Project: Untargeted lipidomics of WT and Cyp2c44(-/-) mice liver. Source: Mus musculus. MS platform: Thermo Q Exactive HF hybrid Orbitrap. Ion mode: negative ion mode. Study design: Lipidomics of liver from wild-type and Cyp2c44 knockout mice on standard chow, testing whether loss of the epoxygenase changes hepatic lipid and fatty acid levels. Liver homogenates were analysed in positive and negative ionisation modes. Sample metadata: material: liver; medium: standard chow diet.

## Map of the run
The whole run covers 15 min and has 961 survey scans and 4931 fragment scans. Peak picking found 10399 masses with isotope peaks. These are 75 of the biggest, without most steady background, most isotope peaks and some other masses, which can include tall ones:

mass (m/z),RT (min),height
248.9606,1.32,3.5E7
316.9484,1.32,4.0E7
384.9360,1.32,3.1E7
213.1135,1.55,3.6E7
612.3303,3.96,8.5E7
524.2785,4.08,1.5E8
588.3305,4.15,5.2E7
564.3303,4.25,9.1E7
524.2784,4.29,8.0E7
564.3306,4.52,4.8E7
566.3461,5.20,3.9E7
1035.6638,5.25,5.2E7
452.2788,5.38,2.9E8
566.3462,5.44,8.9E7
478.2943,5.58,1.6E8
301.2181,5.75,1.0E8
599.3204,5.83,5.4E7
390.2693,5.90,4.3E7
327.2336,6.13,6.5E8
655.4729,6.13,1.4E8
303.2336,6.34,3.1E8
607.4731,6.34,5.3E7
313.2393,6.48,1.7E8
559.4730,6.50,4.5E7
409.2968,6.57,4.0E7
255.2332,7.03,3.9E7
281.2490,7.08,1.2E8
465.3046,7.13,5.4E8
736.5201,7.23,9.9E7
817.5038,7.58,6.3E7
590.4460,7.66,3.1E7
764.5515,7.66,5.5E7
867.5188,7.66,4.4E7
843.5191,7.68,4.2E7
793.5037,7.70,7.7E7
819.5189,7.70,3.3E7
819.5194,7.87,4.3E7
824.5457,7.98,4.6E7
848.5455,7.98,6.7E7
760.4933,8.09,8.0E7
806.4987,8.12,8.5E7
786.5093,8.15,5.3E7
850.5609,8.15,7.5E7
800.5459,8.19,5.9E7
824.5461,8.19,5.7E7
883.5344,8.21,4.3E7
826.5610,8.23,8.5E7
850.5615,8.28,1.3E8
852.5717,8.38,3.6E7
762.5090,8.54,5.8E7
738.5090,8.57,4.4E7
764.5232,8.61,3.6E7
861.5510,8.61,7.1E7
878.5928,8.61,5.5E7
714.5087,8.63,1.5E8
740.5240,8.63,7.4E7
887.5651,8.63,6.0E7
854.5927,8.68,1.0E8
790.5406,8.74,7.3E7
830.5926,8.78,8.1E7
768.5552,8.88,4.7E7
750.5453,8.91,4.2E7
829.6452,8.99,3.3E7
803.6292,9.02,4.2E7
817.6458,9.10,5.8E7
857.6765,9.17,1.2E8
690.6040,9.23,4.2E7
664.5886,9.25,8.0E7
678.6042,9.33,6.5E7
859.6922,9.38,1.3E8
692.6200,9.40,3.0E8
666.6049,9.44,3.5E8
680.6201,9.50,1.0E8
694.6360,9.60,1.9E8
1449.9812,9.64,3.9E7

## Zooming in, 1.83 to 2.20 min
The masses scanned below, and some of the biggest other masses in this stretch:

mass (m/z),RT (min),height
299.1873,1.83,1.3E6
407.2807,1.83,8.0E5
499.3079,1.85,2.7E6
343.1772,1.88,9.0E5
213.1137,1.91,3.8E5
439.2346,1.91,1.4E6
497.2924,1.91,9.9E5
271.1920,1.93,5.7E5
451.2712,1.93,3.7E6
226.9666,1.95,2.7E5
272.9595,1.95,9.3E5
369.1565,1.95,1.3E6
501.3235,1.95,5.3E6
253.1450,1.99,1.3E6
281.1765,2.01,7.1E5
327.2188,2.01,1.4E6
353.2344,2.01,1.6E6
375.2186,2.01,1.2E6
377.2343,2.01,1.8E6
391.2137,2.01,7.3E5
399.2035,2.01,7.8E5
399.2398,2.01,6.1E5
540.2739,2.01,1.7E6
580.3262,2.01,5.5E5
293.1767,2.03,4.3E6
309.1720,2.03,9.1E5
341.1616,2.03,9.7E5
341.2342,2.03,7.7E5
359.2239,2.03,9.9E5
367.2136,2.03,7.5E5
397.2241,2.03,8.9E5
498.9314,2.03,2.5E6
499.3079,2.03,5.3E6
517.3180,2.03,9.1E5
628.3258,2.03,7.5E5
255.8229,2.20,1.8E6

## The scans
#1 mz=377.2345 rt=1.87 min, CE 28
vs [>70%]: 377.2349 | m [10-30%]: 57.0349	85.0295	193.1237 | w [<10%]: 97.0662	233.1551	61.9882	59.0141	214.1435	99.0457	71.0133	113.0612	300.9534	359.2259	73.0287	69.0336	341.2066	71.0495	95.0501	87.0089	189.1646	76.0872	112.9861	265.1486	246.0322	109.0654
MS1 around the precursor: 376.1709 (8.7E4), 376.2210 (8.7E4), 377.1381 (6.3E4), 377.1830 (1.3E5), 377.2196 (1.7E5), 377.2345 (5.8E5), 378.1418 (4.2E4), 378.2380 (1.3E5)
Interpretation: Best ion formula, uncertain: C22H33O5-. Estimated probability 0.77.

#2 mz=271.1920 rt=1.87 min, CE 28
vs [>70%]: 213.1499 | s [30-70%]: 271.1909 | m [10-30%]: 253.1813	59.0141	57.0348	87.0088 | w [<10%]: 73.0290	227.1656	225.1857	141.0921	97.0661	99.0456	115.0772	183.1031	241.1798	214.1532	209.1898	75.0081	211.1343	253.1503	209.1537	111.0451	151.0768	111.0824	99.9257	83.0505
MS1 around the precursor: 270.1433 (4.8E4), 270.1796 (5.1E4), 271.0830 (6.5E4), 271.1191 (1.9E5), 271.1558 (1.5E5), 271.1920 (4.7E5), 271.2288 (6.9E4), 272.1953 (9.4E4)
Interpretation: Ion formula C15H27O4-; adduct and structure open. Estimated probability 0.99.

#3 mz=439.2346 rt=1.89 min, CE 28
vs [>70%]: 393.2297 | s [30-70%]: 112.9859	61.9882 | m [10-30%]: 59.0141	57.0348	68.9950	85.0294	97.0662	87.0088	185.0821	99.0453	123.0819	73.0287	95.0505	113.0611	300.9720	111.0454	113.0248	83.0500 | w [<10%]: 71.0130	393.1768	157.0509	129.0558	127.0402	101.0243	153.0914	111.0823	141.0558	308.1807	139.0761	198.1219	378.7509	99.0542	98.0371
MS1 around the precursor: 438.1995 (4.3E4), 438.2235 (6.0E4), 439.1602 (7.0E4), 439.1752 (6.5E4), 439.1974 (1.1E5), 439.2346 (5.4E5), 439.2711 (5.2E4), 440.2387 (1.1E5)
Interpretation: Mass differences fit CH2O2 to 393.2297. Best ion formula, uncertain: C23H35O8-. Estimated probability 0.59.

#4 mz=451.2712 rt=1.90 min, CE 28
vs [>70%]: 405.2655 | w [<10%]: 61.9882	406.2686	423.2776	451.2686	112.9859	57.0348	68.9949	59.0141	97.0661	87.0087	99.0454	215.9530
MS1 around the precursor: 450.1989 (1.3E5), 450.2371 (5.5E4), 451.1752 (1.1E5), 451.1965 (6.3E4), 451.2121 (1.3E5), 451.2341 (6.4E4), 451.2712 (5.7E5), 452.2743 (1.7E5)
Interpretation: Ion formula C25H39O7-; adduct and structure open. Estimated probability 1.00. Likely class: Steroids and steroid derivatives.

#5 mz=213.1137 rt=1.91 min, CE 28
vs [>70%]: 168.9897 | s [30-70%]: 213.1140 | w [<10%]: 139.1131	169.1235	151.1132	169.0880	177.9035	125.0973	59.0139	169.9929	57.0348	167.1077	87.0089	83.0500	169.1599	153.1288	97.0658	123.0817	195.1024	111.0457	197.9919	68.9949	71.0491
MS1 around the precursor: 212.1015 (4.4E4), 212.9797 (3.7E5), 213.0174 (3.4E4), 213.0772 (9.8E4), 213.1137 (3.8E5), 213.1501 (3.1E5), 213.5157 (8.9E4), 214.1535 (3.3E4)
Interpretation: Ion formula C11H17O4-; adduct and structure open. This scan alone may not settle the call. The spectrum may be mixed.

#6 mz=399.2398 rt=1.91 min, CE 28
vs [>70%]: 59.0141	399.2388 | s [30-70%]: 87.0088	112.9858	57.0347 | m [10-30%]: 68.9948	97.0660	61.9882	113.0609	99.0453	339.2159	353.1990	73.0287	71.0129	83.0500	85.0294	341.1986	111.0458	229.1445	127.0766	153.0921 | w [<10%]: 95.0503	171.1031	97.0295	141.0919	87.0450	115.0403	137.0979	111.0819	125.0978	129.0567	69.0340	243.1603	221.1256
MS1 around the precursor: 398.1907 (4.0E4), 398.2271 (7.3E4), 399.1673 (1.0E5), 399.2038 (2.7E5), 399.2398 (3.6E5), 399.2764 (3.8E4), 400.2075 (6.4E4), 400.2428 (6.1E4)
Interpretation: Ion formula C21H35O7-; adduct and structure open. Another ion of the same compound would help confirm this. Estimated probability 0.91.

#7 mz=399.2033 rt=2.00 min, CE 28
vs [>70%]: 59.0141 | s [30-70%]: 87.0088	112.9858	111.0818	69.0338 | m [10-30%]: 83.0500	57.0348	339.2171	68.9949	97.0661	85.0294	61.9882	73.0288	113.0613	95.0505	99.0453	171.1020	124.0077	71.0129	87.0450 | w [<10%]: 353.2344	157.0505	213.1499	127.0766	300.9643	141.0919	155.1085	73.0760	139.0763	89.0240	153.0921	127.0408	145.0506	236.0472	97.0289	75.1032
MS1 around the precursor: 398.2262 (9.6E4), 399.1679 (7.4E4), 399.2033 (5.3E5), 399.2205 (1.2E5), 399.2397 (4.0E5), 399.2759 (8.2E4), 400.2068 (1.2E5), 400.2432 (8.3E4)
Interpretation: By mass alone: 111.0818 C7H11O-, 97.0661 C6H9O-, 87.0088 C3H3O3-, 59.0141 C2H3O2-, 57.0348 C3H5O-. The spectrum may be mixed.

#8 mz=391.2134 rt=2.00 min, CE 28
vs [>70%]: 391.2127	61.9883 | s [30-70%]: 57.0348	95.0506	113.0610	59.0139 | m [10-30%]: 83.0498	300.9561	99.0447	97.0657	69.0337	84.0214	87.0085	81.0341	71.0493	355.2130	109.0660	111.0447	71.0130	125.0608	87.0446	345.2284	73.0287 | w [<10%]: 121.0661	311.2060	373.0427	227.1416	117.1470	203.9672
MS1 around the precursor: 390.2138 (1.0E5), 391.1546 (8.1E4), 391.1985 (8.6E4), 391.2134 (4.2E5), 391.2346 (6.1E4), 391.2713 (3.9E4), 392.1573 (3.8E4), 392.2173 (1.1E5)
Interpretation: Best ion formula, uncertain: C22H31O6-. Estimated probability 0.76.

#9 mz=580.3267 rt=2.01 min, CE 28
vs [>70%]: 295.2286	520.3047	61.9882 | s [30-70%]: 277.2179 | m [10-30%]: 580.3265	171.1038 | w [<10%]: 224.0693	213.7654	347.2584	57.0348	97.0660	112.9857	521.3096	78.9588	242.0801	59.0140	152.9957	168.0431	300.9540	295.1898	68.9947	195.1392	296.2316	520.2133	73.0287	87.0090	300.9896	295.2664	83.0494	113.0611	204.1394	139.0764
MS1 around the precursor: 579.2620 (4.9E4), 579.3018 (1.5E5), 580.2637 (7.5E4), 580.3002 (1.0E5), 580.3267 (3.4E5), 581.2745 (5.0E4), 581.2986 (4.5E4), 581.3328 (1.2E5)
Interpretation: Ion formula C27H51NO10P-; adduct and structure open. Estimated probability 1.00. Likely class: Glycerophospholipids.

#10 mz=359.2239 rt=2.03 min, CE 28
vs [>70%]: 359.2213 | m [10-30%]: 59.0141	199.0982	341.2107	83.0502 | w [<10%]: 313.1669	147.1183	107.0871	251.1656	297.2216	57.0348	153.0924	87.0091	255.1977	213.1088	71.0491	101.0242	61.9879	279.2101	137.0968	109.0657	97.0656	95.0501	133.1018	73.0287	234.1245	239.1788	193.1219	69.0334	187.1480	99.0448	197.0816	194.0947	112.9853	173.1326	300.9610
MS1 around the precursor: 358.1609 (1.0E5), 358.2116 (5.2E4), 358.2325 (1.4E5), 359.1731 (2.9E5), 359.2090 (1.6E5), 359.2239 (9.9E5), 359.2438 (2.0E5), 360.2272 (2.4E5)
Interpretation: Ion formula C22H31O4-; adduct and structure open. Estimated probability 0.94.

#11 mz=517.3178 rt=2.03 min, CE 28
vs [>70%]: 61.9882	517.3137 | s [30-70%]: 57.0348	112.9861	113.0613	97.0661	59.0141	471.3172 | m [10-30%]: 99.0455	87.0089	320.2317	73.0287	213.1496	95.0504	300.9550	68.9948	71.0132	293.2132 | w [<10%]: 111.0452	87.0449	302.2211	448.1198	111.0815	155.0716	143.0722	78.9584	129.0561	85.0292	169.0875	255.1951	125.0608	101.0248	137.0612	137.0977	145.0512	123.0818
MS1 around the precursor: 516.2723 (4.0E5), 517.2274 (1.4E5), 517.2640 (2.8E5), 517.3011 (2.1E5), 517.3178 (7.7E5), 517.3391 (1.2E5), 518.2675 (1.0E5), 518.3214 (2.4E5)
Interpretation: By mass alone: 113.0613 C6H9O2-, 99.0455 C5H7O2-, 97.0661 C6H9O-, 59.0141 C2H3O2-, 57.0348 C3H5O-. The spectrum may be mixed.

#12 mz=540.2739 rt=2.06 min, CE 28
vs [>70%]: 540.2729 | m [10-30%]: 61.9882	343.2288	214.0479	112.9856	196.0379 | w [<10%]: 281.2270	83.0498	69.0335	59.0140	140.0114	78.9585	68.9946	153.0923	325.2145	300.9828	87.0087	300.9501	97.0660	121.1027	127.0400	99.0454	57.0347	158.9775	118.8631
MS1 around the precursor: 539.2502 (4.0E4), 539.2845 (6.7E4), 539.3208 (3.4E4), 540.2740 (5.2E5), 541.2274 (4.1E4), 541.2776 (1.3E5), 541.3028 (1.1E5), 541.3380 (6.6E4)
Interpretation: Best ion formula, uncertain: C27H43NO8P-. This spectrum alone may not be enough to confirm it. Estimated probability 0.60.

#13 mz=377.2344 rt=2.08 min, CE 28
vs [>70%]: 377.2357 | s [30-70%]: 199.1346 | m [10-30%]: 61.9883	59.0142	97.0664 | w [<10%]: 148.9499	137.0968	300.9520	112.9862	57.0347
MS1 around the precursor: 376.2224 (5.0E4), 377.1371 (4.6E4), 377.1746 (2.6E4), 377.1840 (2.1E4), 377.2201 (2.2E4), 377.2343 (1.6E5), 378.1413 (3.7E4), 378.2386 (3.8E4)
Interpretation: Best ion formula, uncertain: C22H33O5-. Estimated probability 0.74.

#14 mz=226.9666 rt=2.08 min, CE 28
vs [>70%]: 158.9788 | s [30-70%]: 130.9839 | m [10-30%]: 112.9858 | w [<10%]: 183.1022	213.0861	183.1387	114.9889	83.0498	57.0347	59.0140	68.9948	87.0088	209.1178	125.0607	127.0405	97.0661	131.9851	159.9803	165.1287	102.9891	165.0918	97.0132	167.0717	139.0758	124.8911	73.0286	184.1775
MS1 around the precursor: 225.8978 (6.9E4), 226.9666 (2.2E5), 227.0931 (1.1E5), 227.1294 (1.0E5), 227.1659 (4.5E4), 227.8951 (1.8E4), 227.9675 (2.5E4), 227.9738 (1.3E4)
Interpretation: Unknown. The spectrum may be mixed.

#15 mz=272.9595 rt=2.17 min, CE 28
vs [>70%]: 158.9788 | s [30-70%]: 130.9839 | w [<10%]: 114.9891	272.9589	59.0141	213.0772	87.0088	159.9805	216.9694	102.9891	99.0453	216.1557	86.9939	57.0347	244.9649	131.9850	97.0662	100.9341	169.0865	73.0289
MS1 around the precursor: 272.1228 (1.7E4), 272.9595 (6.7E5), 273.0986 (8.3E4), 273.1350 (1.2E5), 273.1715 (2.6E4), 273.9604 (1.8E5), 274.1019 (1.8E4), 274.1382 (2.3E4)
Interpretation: Reads as inorganic or metal-containing ion. Estimated probability 0.80.

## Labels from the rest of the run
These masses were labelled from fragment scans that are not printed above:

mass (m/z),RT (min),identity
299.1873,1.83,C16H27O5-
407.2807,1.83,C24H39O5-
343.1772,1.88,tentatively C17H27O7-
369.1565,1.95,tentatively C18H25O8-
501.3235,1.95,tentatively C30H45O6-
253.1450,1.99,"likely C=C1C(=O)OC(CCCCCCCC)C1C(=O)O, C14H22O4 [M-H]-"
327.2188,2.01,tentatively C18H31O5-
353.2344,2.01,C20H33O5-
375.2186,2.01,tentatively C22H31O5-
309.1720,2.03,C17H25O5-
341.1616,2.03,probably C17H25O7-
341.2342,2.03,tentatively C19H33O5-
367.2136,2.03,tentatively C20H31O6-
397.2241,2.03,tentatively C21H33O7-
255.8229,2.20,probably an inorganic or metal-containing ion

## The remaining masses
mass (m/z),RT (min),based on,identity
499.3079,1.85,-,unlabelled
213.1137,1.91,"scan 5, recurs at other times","probably C11H17O4- (the spectrum may be mixed) (perhaps background, or a peak's tail)"
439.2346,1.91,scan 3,tentatively C23H35O8-
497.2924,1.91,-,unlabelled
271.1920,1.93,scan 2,C15H27O4-
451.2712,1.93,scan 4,C25H39O7-
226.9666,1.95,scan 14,unlabelled
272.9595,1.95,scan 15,probably an inorganic or metal-containing ion
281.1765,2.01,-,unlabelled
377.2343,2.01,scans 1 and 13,tentatively C22H33O5-
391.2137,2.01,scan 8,tentatively C22H31O6-
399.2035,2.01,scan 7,unlabelled
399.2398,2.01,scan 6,probably C21H35O7-
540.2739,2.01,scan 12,tentatively C27H43NO8P-
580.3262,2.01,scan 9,C27H51NO10P-
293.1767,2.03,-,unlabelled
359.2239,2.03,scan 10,C22H31O4-
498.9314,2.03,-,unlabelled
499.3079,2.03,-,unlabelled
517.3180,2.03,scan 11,unlabelled
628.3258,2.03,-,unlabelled